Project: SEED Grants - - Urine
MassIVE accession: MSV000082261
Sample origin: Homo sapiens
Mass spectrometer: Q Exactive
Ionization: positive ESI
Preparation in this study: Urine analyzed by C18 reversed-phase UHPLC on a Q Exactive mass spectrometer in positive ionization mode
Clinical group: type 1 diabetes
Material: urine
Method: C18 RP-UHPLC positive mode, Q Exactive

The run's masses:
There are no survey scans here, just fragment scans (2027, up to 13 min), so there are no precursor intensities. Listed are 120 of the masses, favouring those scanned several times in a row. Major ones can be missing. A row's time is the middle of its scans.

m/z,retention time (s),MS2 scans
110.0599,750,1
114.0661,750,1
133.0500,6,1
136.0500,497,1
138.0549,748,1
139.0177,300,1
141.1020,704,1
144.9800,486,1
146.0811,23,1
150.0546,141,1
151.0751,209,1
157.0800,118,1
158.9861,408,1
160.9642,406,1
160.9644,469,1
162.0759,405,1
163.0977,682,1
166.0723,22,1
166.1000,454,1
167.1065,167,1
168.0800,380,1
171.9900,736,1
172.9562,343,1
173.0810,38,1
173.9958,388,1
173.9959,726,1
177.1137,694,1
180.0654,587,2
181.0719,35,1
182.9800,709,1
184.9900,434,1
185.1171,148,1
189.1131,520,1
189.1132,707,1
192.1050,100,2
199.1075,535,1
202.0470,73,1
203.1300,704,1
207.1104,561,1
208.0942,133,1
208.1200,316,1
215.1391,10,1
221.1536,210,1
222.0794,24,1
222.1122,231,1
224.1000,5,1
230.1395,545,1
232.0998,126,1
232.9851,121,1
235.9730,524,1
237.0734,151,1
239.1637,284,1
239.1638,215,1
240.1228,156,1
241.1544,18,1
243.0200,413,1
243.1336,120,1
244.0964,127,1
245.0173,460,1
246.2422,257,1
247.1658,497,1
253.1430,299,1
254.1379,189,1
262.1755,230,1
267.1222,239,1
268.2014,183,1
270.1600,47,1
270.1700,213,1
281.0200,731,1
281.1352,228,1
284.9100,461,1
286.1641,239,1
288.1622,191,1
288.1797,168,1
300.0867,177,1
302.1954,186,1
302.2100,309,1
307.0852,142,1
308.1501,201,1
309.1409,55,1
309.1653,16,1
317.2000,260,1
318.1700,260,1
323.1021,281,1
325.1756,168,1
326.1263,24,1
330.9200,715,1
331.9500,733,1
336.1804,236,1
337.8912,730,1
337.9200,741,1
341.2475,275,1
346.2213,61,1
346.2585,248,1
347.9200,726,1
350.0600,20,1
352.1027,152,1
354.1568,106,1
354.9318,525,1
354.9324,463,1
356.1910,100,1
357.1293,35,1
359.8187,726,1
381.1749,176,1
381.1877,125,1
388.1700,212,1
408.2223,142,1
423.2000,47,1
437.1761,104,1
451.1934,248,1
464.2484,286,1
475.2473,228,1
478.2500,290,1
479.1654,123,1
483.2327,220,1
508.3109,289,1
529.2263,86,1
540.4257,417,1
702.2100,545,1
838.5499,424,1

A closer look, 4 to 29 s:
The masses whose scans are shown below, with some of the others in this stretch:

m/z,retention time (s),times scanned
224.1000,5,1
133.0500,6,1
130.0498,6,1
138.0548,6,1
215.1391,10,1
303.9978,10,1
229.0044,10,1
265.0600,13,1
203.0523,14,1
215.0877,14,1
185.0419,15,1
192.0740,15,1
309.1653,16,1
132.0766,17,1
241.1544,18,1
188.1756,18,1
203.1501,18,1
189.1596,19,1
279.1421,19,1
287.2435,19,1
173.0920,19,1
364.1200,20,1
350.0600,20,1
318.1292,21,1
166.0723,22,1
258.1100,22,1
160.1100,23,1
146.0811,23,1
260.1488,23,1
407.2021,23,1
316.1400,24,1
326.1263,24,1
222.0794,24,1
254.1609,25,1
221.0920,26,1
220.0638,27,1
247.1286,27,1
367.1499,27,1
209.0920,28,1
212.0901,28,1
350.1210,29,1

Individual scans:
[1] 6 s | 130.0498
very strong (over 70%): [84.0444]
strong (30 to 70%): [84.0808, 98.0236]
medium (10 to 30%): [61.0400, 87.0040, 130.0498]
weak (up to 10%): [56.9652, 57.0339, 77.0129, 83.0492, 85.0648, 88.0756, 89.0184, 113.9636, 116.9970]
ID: The ion is C5H8NO3+. Estimated probability 1.00.
Annotated peaks: 57.0339 = C3H5O+ loss of C2H3NO2; 84.0444 = C4H6NO+ loss of CH2O2; 98.0236 = C4H4NO2+ loss of CH4O; 130.0498 = C5H8NO3+ precursor

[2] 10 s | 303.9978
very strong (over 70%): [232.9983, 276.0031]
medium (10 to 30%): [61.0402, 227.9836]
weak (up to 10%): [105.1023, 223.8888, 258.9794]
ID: Losses from the precursor: CO to 276.0031. Formula: undetermined. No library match.

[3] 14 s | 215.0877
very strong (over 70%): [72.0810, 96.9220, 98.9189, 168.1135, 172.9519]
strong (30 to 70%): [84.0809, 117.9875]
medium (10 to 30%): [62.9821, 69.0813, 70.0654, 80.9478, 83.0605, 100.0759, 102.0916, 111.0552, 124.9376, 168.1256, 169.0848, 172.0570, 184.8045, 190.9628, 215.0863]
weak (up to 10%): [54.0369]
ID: Formula: undetermined. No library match.

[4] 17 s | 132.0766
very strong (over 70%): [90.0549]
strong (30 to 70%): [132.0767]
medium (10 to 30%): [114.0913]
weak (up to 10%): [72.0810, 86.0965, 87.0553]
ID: The ion is C4H10N3O2+. Estimated probability 1.00. Class: Carboxylic acids and derivatives.
Annotated peaks: 87.0553 = C3H7N2O+ loss of CH3NO; 90.0549 = C3H8NO2+ loss of CH2N2; 132.0767 = C4H10N3O2+ precursor

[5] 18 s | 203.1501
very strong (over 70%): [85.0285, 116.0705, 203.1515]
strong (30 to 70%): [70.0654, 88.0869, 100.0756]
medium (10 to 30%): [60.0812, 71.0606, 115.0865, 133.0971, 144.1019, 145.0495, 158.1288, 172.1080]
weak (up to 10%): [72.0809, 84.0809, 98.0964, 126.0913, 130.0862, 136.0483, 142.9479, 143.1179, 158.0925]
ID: C8H19N4O2+; most likely C8H18N4O2 as [M+H]+. No structure assigned. Estimated probability 0.96. Class: Carboxylic acids and derivatives.
Structure candidates for C8H18N4O2 [M+H]+, most likely first: Symmetric dimethylarginine, CN=C(NC)NCCCC(N)C(=O)O 42%; something else 58%
Annotated peaks: 60.0812 = C3H10N+; 70.0654 = C4H8N+; 71.0606 = C3H7N2+; 72.0809 = C4H10N+; 84.0809 = C5H10N+; 85.0285 = C4H5O2+; 88.0869 = C3H10N3+; 98.0964 = C6H12N+; 100.0756 = C5H10NO+; 115.0865 = C5H11N2O+ loss of C3H8N2O; 116.0705 = C5H10NO2+ loss of C3H9N3; 126.0913 = C7H12NO+ loss of CH7N3O; 130.0862 = C6H12NO2+ loss of C2H7N3; 133.0971 = C5H13N2O2+ loss of C3H6N2; 143.1179 = C7H15N2O+ loss of CH4N2O; 144.1019 = C7H14NO2+ loss of CH5N3; 158.0925 = C6H12N3O2+ loss of C2H7N; 158.1288 = C7H16N3O+ loss of CH3NO; 172.1080 = C7H14N3O2+ loss of CH5N; 203.1515 = C8H19N4O2+ precursor

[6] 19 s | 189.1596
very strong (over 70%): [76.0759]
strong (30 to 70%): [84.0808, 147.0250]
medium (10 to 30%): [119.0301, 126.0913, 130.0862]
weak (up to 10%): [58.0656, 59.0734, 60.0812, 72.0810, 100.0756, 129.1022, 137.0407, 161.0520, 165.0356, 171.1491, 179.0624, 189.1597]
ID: The ion is C9H21N2O2+. Estimated probability 1.00.
Structure candidates for C9H21N2O2 [M]+, most likely first: (2-amino-4-methylpentanoyl)oxy-trimethylazanium, CC(C)CC(N)C(=O)O[N+](C)(C)C 14%; something else 86%
Annotated peaks: 58.0656 = C3H8N+; 60.0812 = C3H10N+; 72.0810 = C4H10N+; 76.0759 = C3H10NO+; 84.0808 = C5H10N+; 100.0756 = C5H10NO+ loss of C4H11NO; 126.0913 = C7H12NO+; 129.1022 = C6H13N2O+ loss of C3H8O; 130.0862 = C6H12NO2+ loss of C3H9N; 171.1491 = C9H19N2O+ loss of H2O; 189.1597 = C9H21N2O2+ precursor

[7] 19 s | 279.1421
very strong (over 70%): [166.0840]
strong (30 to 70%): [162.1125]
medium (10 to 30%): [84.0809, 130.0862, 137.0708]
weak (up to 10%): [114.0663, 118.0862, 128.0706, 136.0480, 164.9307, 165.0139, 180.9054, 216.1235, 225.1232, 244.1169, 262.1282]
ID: Fragments with one fitting formula: 162.1125 C7H16NO3+, 137.0708 C7H9N2O+, 130.0862 C6H12NO2+, 128.0706 C6H10NO2+, 118.0862 C5H12NO2+, 114.0663 C4H8N3O+, 84.0809 C5H10N+. Formula: undetermined. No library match.

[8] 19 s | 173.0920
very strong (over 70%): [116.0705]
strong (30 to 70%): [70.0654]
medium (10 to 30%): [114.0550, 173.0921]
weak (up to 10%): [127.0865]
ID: Glycyl-L-proline, NCC(=O)N1CCCC1C(=O)O or a close isomer (C7H12N2O3, [M+H]+). Estimated probability 0.93. Class: Carboxylic acids and derivatives.
Annotated peaks: 70.0654 = C4H8N+; 114.0550 = C5H8NO2+ loss of C2H5NO; 116.0705 = C5H10NO2+ loss of C2H3NO; 127.0865 = C6H11N2O+ loss of CH2O2; 173.0921 = C7H13N2O3+ precursor

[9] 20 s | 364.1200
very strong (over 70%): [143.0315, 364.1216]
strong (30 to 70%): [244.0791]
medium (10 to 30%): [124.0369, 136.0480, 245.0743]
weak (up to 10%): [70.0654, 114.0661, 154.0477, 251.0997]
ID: C12H23NNaO10+; most likely C12H23NO10 as [M+Na]+. No structure assigned. Estimated probability 0.95.
Annotated peaks: 70.0654 = C4H8N+; 124.0369 = C4H7NNaO2+; 143.0315 = C4H8NaO4+; 154.0477 = C5H9NNaO3+; 244.0791 = C8H15NNaO6+; 364.1216 = C12H23NNaO10+ precursor

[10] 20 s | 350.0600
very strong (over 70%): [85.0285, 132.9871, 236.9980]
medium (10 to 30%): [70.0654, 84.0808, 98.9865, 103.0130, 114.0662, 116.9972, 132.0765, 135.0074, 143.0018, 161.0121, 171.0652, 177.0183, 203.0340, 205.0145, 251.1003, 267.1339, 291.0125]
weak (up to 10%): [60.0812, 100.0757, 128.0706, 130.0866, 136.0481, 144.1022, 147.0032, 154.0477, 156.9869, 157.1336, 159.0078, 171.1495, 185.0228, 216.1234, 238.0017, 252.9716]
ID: Level 4: C15H12FN3O4S | [M+H]+.
Annotated peaks: 70.0654 = C4H8N+; 85.0285 = C4H5O2+; 103.0130 = C2H3N2O3+; 114.0662 = C4H8N3O+; 132.9871 = C3H2FN2OS+; 143.0018 = C5H2FNO3+•; 147.0032 = C4H4FN2OS+; 156.9869 = C5H2FN2OS+; 161.0121 = C5H4FNO4+•; 177.0183 = C9H5O4+; 203.0340 = C11H7O4+; 205.0145 = C5H7N3O4S+•; 291.0125 = C14H8FO4S+ loss of CH5N3

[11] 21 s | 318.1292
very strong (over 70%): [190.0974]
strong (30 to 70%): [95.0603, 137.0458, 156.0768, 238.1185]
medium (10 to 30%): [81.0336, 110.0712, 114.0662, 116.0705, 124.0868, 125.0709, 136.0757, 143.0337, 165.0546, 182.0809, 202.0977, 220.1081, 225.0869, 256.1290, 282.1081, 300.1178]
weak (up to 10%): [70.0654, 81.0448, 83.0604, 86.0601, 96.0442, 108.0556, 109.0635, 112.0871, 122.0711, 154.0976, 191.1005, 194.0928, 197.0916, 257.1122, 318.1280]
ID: C12H20N3O7+; most likely C12H19N3O7 as [M+H]+. No structure assigned. Estimated probability 0.95. Class: Carboxylic acids and derivatives.
Structure candidates for C12H19N3O7 [M+H]+, most likely first: <small>D</small>-Fructose-<small>L</small>-histidine, O=C(O)C(Cc1cnc[nH]1)NCC(=O)C(O)C(O)C(O)CO 20%; N-(1-Deoxy-1-fructosyl)histidine, O=C(O)C(Cc1c[nH]cn1)NCC1(O)OC(CO)C(O)C1O 12%; O=C(O)C(Cc1cnc[nH]1)NCC1(O)OCC(O)C(O)C1O 5%; something else 63%
Annotated peaks: 70.0654 = C4H8N+; 81.0336 = C5H5O+; 81.0448 = C4H5N2+; 83.0604 = C4H7N2+; 86.0601 = C4H8NO+; 95.0603 = C5H7N2+; 96.0442 = C5H6NO+; 108.0556 = C5H6N3+; 110.0712 = C5H8N3+; 112.0871 = C5H10N3+; 114.0662 = C4H8N3O+; 116.0705 = C5H10NO2+; 122.0711 = C6H8N3+; 124.0868 = C6H10N3+; 125.0709 = C6H9N2O+; 136.0757 = C8H10NO+; 143.0337 = C6H7O4+; 154.0976 = C7H12N3O+; 156.0768 = C6H10N3O2+; 165.0546 = C9H9O3+; 182.0809 = C9H12NO3+; 190.0974 = C10H12N3O+; 194.0928 = C9H12N3O2+; 197.0916 = C9H13N2O3+; 202.0977 = C11H12N3O+; 220.1081 = C11H14N3O2+; 225.0869 = C10H13N2O4+ loss of C2H7NO3; 238.1185 = C11H16N3O3+ loss of CH4O4; 256.1290 = C11H18N3O4+ loss of CH2O3; 257.1122 = C11H17N2O5+ loss of CH3NO2; 282.1081 = C12H16N3O5+ loss of 2 H2O; 300.1178 = C12H18N3O6+ loss of H2O; 318.1280 = C12H20N3O7+ precursor

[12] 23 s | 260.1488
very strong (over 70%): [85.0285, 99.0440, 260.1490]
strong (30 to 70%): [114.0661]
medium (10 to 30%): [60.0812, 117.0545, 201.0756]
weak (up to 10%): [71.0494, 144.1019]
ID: Lipid: CAR 5:1;O (C12H21NO5, [M+H]+).
Annotated peaks: 60.0812 = C3H10N+; 71.0494 = C4H7O+; 85.0285 = C4H5O2+; 99.0440 = C5H7O2+; 117.0545 = C5H9O3+; 144.1019 = C7H14NO2+; 201.0756 = C9H13O5+ loss of C3H9N; 260.1490 = C12H22NO5+ precursor

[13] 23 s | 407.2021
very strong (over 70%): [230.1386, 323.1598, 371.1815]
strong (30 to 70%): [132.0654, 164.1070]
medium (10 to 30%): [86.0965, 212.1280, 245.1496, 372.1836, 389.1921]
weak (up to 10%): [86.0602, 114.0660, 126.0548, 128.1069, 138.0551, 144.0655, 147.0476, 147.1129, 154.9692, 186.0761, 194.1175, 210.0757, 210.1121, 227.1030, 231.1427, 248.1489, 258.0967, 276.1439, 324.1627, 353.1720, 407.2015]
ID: C17H31N2O9+; most likely C17H30N2O9 as [M+H]+. No structure assigned. Estimated probability 0.97. Class: Carboxylic acids and derivatives.
Annotated peaks: 86.0602 = C4H8NO+; 86.0965 = C5H12N+; 126.0548 = C6H8NO2+; 128.1069 = C7H14NO+; 132.0654 = C5H10NO3+; 138.0551 = C7H8NO2+; 144.0655 = C6H10NO3+; 147.1129 = C6H15N2O2+; 164.1070 = C10H14NO+; 186.0761 = C8H12NO4+; 194.1175 = C11H16NO2+; 210.0757 = C10H12NO4+; 210.1121 = C11H16NO3+; 212.1280 = C11H18NO3+; 227.1030 = C10H15N2O4+; 230.1386 = C11H20NO4+; 245.1496 = C11H21N2O4+; 248.1489 = C11H22NO5+; 258.0967 = C11H16NO6+; 276.1439 = C12H22NO6+; 323.1598 = C16H23N2O5+; 353.1720 = C17H25N2O6+ loss of 3 H2O; 371.1815 = C17H27N2O7+ loss of 2 H2O; 389.1921 = C17H29N2O8+ loss of H2O; 407.2015 = C17H31N2O9+ precursor

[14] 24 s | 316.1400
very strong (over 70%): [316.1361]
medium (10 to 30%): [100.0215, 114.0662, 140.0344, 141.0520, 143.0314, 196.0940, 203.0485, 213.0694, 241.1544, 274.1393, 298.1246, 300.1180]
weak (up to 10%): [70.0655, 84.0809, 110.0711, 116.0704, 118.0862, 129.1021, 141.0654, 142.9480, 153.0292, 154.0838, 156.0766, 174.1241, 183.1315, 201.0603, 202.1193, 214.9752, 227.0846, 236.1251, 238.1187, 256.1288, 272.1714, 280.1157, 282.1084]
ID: Fragments with one fitting formula: 156.0766 C6H10N3O2+, 153.0292 C6H5N2O3+, 141.0654 C6H9N2O2+, 140.0344 C6H6NO3+, 129.1021 C6H13N2O+, 118.0862 C5H12NO2+, 116.0704 C5H10NO2+, 114.0662 C4H8N3O+, 110.0711 C5H8N3+, 84.0809 C5H10N+, 70.0655 C4H8N+. Formula: undetermined. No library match.

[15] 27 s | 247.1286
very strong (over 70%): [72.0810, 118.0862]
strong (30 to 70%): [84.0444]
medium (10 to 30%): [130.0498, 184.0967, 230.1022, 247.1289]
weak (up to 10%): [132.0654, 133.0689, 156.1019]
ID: Likely gamma-glutamylvaline, CC(C)C(NC(=O)CCC(N)C(=O)O)C(=O)O (C10H18N2O5, [M+H]+). Estimated probability 0.71. Class: Carboxylic acids and derivatives.
Structure candidates for C10H18N2O5 [M+H]+, most likely first: gamma-glutamylvaline, CC(C)C(NC(=O)CCC(N)C(=O)O)C(=O)O 71%; 2-amino-5-[[(1S)-1-carboxybutyl]amino]-5-oxopentanoic acid, CCCC(NC(=O)CCC(N)C(=O)O)C(=O)O 4%; something else 25%
Annotated peaks: 72.0810 = C4H10N+ valine immonium; 84.0444 = C4H6NO+; 118.0862 = C5H12NO2+ from *NC(C(=O)O)C(C)C; 130.0498 = C5H8NO3+ from *C(=O)CCC(N)C(=O)O; 132.0654 = C5H10NO3+ from *C(=O)CCC(N)C(=O)O; 156.1019 = C8H14NO2+ loss of C2H5NO3; 184.0967 = C9H14NO3+ loss of CH5NO2; 230.1022 = C10H16NO5+ loss of NH3; 247.1289 = C10H19N2O5+ precursor

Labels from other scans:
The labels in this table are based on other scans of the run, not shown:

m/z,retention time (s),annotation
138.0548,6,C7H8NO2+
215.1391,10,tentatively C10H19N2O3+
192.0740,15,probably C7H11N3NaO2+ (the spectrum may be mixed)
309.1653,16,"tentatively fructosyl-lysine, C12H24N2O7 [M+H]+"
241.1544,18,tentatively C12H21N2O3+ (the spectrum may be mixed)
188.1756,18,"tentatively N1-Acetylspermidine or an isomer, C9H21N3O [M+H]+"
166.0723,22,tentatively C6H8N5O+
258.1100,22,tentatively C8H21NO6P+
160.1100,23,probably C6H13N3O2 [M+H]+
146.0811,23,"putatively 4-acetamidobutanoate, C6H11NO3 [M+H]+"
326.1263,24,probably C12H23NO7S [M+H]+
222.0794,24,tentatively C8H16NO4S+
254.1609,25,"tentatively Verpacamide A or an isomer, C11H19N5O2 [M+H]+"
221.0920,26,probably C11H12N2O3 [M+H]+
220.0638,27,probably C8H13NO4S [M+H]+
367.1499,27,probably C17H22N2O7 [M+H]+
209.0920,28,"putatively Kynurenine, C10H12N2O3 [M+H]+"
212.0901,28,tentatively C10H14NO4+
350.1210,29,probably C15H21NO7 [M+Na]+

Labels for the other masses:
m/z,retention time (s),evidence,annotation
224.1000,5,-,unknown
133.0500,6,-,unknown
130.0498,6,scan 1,C5H8NO3+
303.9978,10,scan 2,unknown
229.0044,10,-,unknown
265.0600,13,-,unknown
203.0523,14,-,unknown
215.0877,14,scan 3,unknown
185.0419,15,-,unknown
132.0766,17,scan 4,C4H10N3O2+
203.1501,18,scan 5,probably C8H18N4O2 [M+H]+
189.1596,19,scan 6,C9H21N2O2+
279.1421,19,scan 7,unknown
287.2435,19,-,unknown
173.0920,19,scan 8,"Glycyl-L-proline or an isomer, C7H12N2O3 [M+H]+"
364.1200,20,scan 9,probably C12H23NO10 [M+Na]+
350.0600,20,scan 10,probably C15H12FN3O4S [M+H]+
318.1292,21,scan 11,probably C12H19N3O7 [M+H]+
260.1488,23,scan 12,"CAR 5:1;O, C12H21NO5 [M+H]+"
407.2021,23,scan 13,probably C17H30N2O9 [M+H]+
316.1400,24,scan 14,unknown
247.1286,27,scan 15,"likely gamma-glutamylvaline, C10H18N2O5 [M+H]+"